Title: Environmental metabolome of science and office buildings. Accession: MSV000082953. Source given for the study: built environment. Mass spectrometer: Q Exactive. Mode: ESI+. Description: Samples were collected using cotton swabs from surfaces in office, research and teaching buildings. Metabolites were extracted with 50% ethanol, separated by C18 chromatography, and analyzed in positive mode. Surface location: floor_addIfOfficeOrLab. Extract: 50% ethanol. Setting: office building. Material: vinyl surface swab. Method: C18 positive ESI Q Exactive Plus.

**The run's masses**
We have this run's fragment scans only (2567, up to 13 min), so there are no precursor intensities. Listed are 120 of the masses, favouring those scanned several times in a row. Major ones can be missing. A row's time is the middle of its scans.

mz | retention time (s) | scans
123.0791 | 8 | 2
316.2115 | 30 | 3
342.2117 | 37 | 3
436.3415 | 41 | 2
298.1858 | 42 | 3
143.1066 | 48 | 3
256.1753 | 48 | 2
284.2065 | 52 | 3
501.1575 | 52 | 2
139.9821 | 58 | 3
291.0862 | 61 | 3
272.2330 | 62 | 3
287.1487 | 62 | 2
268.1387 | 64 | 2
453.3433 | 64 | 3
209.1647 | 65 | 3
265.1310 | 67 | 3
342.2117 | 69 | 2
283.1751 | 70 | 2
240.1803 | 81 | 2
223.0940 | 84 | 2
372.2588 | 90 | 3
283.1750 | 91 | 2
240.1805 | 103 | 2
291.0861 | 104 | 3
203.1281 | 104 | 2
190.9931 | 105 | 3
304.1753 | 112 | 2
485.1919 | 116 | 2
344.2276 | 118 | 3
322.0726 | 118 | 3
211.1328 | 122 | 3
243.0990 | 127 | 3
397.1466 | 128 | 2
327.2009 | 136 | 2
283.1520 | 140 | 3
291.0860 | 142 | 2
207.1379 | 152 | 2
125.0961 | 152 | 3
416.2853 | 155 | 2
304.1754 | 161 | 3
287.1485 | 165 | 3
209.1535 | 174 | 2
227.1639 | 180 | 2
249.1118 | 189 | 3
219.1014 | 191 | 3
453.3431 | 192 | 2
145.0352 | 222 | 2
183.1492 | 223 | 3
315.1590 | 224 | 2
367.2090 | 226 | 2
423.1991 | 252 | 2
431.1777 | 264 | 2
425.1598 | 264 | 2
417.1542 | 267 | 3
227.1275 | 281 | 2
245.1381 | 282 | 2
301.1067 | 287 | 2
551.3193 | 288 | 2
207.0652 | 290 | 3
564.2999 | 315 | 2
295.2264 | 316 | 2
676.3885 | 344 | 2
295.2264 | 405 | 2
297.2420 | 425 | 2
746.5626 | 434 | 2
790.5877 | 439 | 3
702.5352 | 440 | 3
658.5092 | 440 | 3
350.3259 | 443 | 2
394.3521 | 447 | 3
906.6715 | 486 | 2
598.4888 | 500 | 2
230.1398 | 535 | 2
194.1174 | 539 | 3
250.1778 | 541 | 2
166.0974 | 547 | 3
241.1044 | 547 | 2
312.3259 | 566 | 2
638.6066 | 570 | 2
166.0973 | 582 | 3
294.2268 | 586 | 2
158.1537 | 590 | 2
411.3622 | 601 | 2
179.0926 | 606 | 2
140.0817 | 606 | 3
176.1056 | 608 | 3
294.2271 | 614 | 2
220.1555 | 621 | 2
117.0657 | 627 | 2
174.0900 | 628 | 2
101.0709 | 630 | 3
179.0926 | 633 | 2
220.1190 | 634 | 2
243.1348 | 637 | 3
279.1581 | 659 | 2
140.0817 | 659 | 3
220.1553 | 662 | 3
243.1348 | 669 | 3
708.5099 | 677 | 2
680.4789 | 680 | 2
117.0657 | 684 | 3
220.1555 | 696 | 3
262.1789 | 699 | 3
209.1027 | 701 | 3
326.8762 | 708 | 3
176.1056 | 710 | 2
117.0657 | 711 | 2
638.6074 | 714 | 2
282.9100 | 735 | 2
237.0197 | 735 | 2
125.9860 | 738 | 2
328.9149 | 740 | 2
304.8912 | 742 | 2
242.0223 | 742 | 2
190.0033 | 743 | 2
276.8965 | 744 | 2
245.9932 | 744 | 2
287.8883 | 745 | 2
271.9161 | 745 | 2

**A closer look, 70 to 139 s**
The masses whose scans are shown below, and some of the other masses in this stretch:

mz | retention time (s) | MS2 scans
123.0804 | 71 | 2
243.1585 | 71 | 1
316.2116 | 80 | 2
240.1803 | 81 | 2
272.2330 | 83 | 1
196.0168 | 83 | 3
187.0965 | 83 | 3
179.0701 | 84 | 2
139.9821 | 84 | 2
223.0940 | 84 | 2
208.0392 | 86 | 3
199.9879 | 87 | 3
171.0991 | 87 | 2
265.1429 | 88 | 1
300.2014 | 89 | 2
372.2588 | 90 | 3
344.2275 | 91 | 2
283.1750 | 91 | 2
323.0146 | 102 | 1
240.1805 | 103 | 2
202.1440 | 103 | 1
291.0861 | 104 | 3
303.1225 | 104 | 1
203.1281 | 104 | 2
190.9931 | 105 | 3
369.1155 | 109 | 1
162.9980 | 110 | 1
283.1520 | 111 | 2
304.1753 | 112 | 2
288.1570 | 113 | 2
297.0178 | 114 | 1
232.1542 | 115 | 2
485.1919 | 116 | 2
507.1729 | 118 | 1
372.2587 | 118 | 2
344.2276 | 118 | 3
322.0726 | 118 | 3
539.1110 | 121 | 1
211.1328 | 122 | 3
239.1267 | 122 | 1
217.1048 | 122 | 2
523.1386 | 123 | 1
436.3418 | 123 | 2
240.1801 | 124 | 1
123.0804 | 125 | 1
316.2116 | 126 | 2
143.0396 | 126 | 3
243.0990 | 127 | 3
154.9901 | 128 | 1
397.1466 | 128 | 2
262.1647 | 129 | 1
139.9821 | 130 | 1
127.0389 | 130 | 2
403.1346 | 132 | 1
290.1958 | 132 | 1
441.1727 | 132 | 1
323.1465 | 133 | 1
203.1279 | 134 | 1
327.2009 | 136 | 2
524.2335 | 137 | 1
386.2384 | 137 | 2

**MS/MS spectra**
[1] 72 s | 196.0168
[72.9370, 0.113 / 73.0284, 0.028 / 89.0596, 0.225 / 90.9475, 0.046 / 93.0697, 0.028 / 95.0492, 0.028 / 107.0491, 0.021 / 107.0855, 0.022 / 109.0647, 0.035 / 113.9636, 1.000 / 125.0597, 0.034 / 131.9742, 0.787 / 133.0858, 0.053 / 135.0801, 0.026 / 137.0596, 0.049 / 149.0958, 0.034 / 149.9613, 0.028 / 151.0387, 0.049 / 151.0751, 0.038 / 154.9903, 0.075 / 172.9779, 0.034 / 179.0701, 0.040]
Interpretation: Probably not a sample metabolite as such: iron adduct ion, FeC6H10N3O+. Estimated probability 0.73.

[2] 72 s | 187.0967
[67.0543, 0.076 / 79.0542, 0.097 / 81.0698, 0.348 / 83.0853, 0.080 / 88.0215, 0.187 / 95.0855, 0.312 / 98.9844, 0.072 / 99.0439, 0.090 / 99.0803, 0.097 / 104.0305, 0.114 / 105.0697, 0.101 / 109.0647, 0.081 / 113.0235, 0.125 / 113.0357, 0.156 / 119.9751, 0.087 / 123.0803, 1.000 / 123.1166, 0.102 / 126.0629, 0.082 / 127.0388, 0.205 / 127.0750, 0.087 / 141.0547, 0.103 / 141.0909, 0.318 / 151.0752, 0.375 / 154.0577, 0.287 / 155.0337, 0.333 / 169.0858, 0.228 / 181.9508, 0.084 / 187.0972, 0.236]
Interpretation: Likely formula C9H14O4 ([M+H]+, ion C9H15O4+). Estimated probability 0.85.
Peak formulas, by exact mass: 187.0972 C9H15O4+ precursor; 169.0858 C9H13O3+; 151.0752 C9H11O2+; 141.0909 C8H13O2+; 141.0547 C7H9O3+; 127.0750 C7H11O2+; 127.0388 C6H7O3+; 123.0803 C8H11O+; 113.0235 C5H5O3+; 109.0647 C7H9O+; 105.0697 C8H9+; 99.0803 C6H11O+; 99.0439 C5H7O2+; 95.0855 C7H11+; 83.0853 C6H11+; 81.0698 C6H9+; 79.0542 C6H7+; 67.0543 C5H7+

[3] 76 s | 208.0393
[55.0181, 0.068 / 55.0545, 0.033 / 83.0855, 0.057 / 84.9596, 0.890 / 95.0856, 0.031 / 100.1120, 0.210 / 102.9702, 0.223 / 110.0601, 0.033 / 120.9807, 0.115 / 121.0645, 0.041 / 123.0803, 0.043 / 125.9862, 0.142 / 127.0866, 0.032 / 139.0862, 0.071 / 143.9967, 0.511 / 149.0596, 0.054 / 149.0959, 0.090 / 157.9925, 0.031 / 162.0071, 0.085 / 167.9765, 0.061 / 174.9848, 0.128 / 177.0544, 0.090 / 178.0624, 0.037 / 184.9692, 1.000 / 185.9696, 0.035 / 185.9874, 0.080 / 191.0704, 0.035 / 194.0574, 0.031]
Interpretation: Low-mass fragments fit 55.0181 C3H3O+. Formula: undetermined. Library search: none.

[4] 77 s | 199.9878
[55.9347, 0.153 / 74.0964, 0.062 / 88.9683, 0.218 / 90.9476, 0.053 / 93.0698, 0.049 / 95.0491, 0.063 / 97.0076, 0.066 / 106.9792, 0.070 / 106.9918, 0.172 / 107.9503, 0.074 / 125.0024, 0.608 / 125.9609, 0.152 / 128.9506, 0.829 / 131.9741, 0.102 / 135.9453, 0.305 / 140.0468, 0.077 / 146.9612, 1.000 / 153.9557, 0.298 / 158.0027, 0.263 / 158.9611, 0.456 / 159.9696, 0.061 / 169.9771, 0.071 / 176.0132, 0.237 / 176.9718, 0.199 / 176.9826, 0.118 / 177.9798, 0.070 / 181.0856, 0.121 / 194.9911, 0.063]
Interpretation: Probably not a sample metabolite as such: iron adduct ion, FeC5H8N2O3+. Estimated probability 0.95.

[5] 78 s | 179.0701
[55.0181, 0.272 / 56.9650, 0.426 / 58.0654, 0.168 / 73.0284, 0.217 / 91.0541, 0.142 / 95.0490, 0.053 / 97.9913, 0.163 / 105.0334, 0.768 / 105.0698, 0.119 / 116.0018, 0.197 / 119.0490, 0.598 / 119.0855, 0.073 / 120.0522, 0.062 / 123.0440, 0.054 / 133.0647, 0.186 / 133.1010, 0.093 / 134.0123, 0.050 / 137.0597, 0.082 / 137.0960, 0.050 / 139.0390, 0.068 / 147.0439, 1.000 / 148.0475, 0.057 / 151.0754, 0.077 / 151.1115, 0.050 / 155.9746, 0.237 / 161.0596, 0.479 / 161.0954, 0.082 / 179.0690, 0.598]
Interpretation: Likely formula C10H10O3 ([M+H]+, ion C10H11O3+). Estimated probability 0.81.
Peak formulas, by exact mass: 179.0690 C10H11O3+ precursor; 161.0596 C10H9O2+; 151.0754 C9H11O2+; 147.0439 C9H7O2+; 139.0390 C7H7O3+; 137.0597 C8H9O2+; 133.0647 C9H9O+; 123.0440 C7H7O2+; 119.0490 C8H7O+; 105.0698 C8H9+; 105.0334 C7H5O+; 95.0490 C6H7O+; 91.0541 C7H7+; 73.0284 C3H5O2+; 55.0181 C3H3O+

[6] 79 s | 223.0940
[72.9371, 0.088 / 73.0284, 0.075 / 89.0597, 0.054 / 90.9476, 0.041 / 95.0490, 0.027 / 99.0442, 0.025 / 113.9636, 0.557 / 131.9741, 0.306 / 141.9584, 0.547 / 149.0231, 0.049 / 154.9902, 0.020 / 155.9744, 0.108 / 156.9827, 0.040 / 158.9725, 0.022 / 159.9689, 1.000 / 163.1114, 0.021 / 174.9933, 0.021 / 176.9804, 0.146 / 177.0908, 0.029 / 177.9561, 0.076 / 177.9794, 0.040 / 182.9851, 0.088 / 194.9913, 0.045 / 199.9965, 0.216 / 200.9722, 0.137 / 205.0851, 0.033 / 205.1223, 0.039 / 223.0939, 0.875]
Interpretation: Tentative composition C10H16NaO4+. Another ion of the same compound would help confirm this. Some main peaks are unassigned, so the spectrum may be mixed.

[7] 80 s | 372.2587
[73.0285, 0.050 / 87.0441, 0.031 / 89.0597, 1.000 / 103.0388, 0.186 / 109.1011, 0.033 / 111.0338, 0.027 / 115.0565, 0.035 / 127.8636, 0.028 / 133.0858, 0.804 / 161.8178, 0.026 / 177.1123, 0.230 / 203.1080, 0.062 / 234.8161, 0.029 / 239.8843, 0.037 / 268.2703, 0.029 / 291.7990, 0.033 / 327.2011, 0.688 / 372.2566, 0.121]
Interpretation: Likely formula C16H34O8 ([M+NH4]+, ion C16H38NO8+). Estimated probability 0.85. Class: Organooxygen compounds.
Peak formulas, by exact mass: 372.2566 C16H38NO8+ precursor; 327.2011 C14H31O8+; 177.1123 C8H17O4+; 133.0858 C6H13O3+; 103.0388 C4H7O3+; 89.0597 C4H9O2+; 73.0285 C3H5O2+

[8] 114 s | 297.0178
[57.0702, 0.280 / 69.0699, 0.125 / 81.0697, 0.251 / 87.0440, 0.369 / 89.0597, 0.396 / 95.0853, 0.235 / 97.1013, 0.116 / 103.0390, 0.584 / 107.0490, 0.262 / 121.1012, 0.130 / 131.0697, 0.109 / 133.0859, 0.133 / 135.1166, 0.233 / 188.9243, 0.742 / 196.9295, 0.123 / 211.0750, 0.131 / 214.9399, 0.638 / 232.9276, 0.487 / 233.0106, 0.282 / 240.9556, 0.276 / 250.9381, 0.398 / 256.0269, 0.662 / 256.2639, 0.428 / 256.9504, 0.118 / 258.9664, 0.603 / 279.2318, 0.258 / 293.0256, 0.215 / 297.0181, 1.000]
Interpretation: Precursor loses C4H8 to 240.9556. Low-mass fragments fit 107.0490 C7H7O+, 95.0853 C7H11+, 89.0597 C4H9O2+, 87.0440 C4H7O2+, 81.0697 C6H9+, 69.0699 C5H9+, 57.0702 C4H9+. Formula: undetermined. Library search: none.

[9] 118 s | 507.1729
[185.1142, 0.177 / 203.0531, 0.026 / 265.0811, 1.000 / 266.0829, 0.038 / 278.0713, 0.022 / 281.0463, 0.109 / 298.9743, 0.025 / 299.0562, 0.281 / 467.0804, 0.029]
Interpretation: Tentatively 2-(2-butoxyethoxy)ethyl dihydrogen phosphate, CCCCOCCOCCOP(=O)(O)O (C8H19O6P, [2M+Na]+). Estimated probability 0.62. Class: Organic phosphoric acids and derivatives. Another ion of the same compound would help confirm this.
Peak formulas, by exact mass: 265.0811 C8H19NaO6P+; 185.1142 C8H18NaO3+

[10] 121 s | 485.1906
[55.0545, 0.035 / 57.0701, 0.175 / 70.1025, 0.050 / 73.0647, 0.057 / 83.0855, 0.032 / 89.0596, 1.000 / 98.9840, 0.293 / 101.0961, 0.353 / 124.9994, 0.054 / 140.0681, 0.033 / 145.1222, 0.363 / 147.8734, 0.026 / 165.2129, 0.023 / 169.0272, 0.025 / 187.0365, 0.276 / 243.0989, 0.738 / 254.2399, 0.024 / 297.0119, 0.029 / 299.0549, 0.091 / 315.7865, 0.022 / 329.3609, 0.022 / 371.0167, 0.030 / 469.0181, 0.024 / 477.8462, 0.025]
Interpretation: Comes out with scan 9, and the two masses fit one molecule, C8H19O6P, as [2M+Na]+ there and [2M+H]+ here. Tentatively 2-(2-butoxyethoxy)ethyl dihydrogen phosphate, CCCCOCCOCCOP(=O)(O)O (C8H19O6P, [2M+H]+). Estimated probability 0.57. Class: Organic phosphoric acids and derivatives. Another ion of the same compound would help confirm this.
Peak formulas, by exact mass: 243.0989 C8H20O6P+; 187.0365 C4H12O6P+; 145.1222 C8H17O2+; 124.9994 C2H6O4P+; 101.0961 C6H13O+; 98.9840 H4O4P+; 89.0596 C4H9O2+; 73.0647 C4H9O+; 57.0701 C4H9+

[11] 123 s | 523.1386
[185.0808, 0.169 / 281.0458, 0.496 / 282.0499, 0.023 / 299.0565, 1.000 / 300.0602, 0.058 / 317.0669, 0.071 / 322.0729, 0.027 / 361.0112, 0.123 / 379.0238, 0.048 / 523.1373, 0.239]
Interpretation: Formula: undetermined. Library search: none.

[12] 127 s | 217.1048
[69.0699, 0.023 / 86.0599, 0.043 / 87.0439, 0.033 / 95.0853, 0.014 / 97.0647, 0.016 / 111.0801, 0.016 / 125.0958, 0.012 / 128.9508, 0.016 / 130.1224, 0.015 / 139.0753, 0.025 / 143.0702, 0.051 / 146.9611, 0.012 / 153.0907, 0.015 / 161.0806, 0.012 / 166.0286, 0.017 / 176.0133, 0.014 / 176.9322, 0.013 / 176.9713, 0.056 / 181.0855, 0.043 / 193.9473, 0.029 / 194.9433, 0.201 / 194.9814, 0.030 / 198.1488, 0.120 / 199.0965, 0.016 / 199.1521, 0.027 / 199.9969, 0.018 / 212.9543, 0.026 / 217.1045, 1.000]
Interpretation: Low-mass fragments fit 161.0806 C7H13O4+, 143.0702 C7H11O3+, 125.0958 C8H13O+, 111.0801 C7H11O+, 95.0853 C7H11+, 86.0599 C4H8NO+. Formula: undetermined. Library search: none.

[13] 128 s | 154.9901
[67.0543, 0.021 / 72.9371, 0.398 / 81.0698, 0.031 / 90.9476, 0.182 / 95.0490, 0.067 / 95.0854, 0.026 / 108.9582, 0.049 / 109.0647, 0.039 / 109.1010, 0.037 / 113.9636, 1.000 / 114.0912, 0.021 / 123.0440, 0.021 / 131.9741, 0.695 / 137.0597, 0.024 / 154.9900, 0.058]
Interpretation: Reads as inorganic or metal-containing ion. Estimated probability 0.80.

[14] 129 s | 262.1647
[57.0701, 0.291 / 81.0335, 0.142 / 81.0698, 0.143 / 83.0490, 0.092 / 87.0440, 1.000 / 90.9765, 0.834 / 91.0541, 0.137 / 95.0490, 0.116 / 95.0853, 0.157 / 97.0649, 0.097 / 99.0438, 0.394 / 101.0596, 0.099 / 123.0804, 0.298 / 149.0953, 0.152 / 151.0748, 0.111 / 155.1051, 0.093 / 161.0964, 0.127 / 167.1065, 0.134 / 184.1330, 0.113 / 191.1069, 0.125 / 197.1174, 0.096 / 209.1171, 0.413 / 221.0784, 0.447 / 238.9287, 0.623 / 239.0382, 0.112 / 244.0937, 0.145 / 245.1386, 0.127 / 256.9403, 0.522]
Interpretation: Likely formula C12H20O5 ([M+NH4]+, ion C12H24NO5+). Estimated probability 0.79.
Peak formulas, by exact mass: 245.1386 C12H21O5+; 209.1171 C12H17O3+; 197.1174 C11H17O3+; 191.1069 C12H15O2+; 184.1330 C10H18NO2+; 167.1065 C10H15O2+; 161.0964 C11H13O+; 151.0748 C9H11O2+; 149.0953 C10H13O+; 123.0804 C8H11O+; 101.0596 C5H9O2+; 99.0438 C5H7O2+; 97.0649 C6H9O+; 95.0853 C7H11+; 95.0490 C6H7O+; 91.0541 C7H7+; 87.0440 C4H7O2+; 83.0490 C5H7O+; 81.0698 C6H9+; 81.0335 C5H5O+; 57.0701 C4H9+

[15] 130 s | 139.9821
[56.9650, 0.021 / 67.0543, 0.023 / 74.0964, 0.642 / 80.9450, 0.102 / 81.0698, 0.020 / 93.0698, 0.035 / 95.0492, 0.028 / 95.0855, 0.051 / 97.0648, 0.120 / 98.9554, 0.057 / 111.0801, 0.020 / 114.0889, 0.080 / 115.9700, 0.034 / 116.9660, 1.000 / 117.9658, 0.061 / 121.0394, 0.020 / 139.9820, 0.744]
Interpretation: Reads as inorganic or metal-containing ion. This scan alone may not settle the call. Estimated probability 0.78.

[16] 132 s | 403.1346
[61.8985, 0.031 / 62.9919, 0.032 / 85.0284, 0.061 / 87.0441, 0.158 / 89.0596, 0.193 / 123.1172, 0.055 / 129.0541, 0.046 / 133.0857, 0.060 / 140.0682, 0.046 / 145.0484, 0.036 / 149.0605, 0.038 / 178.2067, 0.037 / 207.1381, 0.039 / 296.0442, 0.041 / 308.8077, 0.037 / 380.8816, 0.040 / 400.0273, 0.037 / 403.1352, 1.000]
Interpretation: Tentative composition C19H24NaO8+. This scan alone may not settle the call. Estimated probability 0.73.
Peak formulas, by exact mass: 403.1352 C19H24NaO8+ precursor; 207.1381 C13H19O2+; 149.0605 C9H9O2+; 145.0484 C6H9O4+; 133.0857 C6H13O3+; 129.0541 C6H9O3+; 123.1172 C9H15+; 89.0596 C4H9O2+; 87.0441 C4H7O2+; 85.0284 C4H5O2+

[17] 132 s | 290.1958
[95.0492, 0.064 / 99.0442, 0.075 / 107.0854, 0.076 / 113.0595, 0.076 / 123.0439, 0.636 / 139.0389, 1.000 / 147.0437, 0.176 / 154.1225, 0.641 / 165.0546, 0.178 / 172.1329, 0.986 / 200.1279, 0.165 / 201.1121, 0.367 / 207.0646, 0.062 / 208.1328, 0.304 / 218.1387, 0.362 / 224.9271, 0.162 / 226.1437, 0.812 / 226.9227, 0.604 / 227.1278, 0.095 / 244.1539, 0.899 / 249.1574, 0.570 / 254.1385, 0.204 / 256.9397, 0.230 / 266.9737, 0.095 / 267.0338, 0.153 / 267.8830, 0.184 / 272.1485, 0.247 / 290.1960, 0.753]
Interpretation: Tentative composition C14H28NO5+. This scan alone may not settle the call. Estimated probability 0.72.
Peak formulas, by exact mass: 290.1960 C14H28NO5+ precursor; 244.1539 C12H22NO4+; 227.1278 C12H19O4+; 226.1437 C12H20NO3+; 218.1387 C10H20NO4+; 208.1328 C12H18NO2+; 201.1121 C10H17O4+; 200.1279 C10H18NO3+; 172.1329 C9H18NO2+; 154.1225 C9H16NO+; 147.0437 C9H7O2+; 139.0389 C7H7O3+; 123.0439 C7H7O2+; 113.0595 C6H9O2+; 107.0854 C8H11+; 99.0442 C5H7O2+; 95.0492 C6H7O+

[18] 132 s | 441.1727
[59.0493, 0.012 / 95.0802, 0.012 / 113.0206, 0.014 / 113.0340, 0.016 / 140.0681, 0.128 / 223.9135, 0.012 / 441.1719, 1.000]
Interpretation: The ion is C19H30NaO10+. This scan alone may not settle the call.

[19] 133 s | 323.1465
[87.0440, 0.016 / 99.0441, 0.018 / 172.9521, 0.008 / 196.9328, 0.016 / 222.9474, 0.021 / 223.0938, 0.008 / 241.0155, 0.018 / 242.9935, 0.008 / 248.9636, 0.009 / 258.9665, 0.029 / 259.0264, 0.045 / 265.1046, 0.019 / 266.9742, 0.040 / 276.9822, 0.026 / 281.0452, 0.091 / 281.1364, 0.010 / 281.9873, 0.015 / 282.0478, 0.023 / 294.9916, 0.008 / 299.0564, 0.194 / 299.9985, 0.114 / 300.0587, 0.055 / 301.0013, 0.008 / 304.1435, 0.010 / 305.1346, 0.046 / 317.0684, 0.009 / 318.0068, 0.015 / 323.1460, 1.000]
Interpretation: Tentative composition C15H24NaO6+. This scan alone may not settle the call.

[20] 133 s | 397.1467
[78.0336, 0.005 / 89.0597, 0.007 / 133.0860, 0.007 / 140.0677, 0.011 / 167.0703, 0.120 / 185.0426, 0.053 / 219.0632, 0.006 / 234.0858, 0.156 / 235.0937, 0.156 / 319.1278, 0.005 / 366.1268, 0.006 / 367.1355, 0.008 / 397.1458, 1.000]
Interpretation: Tentatively Dihydrosyringin, COc1cc(CCCO)cc(OC)c1OC1OC(CO)C(O)C(O)C1O or a related isomer (C17H26O9, [M+Na]+). Estimated probability 0.51.
Peak formulas, by exact mass: 397.1458 C17H26NaO9+ precursor; 367.1355 C16H24NaO8+; 235.0937 C11H16NaO4+; 234.0858 C11H15NaO4+•; 185.0426 C6H10NaO5+; 167.0703 C9H11O3+; 133.0860 C6H13O3+; 89.0597 C4H9O2+
Chance of each structure for C17H26O9 [M+Na]+: Dihydrosyringin, COc1cc(CCCO)cc(OC)c1OC1OC(CO)C(O)C(O)C1O 41%; not listed 59%

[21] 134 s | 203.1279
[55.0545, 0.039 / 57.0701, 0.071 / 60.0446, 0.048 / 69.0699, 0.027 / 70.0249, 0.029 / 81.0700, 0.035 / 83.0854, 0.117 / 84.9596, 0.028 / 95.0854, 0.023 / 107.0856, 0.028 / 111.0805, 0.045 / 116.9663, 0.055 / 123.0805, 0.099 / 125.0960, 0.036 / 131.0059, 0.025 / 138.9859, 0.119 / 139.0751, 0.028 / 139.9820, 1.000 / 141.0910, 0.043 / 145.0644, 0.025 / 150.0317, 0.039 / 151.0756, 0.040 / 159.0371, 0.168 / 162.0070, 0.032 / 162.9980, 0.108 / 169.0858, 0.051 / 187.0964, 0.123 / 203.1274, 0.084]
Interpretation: Tentative composition C10H19O4+. This scan alone may not settle the call. Some main peaks are unassigned, so the spectrum may be mixed.

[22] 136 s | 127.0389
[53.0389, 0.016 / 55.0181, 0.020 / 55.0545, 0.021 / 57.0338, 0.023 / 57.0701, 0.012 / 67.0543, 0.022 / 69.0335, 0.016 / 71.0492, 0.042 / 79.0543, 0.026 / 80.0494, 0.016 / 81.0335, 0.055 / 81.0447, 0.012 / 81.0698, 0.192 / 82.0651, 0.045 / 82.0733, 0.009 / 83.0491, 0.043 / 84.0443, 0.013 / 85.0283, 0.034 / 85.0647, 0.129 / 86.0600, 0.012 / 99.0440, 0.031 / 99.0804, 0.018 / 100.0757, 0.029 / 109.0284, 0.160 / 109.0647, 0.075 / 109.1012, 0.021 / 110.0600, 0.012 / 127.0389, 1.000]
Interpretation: The ion is C6H7O3+.

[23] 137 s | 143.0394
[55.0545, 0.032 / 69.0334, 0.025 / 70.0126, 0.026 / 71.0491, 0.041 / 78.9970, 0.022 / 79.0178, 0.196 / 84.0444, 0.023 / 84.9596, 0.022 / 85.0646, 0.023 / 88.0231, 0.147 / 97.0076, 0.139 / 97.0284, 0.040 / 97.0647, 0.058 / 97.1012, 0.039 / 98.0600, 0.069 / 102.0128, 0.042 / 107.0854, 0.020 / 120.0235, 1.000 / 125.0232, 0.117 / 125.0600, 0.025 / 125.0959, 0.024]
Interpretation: Low-mass fragments fit 98.0600 C5H8NO+, 97.0647 C6H9O+. Formula: undetermined. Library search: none.

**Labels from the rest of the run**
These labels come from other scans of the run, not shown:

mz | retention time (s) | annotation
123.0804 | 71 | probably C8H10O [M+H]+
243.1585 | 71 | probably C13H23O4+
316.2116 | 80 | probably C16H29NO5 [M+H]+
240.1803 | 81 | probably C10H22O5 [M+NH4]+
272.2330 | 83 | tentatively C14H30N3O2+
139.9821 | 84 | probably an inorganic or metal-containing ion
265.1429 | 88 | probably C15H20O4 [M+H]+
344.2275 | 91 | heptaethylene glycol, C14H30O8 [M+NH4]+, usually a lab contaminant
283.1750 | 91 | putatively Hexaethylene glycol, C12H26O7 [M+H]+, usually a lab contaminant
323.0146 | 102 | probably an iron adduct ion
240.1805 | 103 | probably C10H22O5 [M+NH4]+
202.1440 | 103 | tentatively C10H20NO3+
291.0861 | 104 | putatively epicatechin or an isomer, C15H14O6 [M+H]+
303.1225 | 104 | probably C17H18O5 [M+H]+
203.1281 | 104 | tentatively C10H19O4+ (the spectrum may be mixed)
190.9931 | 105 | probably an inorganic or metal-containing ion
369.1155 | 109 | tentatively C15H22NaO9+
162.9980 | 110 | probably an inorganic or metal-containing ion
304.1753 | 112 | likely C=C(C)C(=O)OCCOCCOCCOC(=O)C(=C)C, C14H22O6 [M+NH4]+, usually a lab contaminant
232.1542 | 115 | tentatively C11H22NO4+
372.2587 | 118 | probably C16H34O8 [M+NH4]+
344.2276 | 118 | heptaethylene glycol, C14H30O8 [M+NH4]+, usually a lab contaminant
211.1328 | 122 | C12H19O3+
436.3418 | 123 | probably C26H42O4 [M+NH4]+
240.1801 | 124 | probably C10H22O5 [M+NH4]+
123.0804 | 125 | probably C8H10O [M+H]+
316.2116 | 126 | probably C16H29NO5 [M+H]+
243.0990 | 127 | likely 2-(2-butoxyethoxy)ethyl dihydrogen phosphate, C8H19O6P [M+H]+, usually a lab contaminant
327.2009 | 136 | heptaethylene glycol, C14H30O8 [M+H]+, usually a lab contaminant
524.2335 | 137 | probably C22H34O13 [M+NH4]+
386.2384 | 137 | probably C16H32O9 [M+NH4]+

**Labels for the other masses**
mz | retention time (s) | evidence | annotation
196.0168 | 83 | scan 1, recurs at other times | probably an iron adduct ion (perhaps background, or a peak's tail)
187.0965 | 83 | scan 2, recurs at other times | probably C9H14O4 [M+H]+ (perhaps background, or a peak's tail)
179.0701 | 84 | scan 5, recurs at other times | probably C10H10O3 [M+H]+ (perhaps background, or a peak's tail)
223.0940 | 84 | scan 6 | tentatively C10H16NaO4+ (the spectrum may be mixed)
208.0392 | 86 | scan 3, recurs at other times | not assigned (perhaps background, or a peak's tail)
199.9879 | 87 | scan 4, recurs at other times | probably an iron adduct ion (perhaps background, or a peak's tail)
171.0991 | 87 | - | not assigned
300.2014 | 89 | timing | probably [M+NH4]+ of the molecule that gives 283.1750 (putatively Hexaethylene glycol), usually a lab contaminant
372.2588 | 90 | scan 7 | probably C16H34O8 [M+NH4]+
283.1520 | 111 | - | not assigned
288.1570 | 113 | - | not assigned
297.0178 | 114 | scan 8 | not assigned
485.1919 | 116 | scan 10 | tentatively 2-(2-butoxyethoxy)ethyl dihydrogen phosphate, C8H19O6P [2M+H]+, usually a lab contaminant
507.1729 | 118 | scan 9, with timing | probably [2M+Na]+ of the molecule that gives 485.1919 (tentatively 2-(2-butoxyethoxy)ethyl dihydrogen phosphate), usually a lab contaminant
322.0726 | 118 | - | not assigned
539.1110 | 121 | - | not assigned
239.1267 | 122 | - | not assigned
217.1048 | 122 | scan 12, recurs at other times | not assigned (perhaps background, or a peak's tail)
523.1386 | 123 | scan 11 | not assigned
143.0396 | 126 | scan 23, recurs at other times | not assigned (perhaps background, or a peak's tail)
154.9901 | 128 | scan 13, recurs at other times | probably an inorganic or metal-containing ion (perhaps background, or a peak's tail)
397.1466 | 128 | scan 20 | tentatively Dihydrosyringin or an isomer, C17H26O9 [M+Na]+
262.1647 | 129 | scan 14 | probably C12H20O5 [M+NH4]+
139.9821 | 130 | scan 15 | probably an inorganic or metal-containing ion
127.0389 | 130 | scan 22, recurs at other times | probably C6H7O3+ (perhaps background, or a peak's tail)
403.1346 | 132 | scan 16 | tentatively C19H24NaO8+
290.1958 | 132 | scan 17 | tentatively C14H28NO5+
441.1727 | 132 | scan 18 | probably C19H30NaO10+
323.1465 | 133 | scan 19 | tentatively C15H24NaO6+
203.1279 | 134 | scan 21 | tentatively C10H19O4+ (the spectrum may be mixed)

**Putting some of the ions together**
- At 91 s, 2 masses probably come from one molecule, putatively Hexaethylene glycol (C12H26O7), usually a lab contaminant: 283.1750 [M+H]+ and 300.2014 [M+NH4]+.
- At 116 s, 2 masses probably come from one molecule, tentatively 2-(2-butoxyethoxy)ethyl dihydrogen phosphate (C8H19O6P), usually a lab contaminant: 485.1919 [2M+H]+ and 507.1729 [2M+Na]+.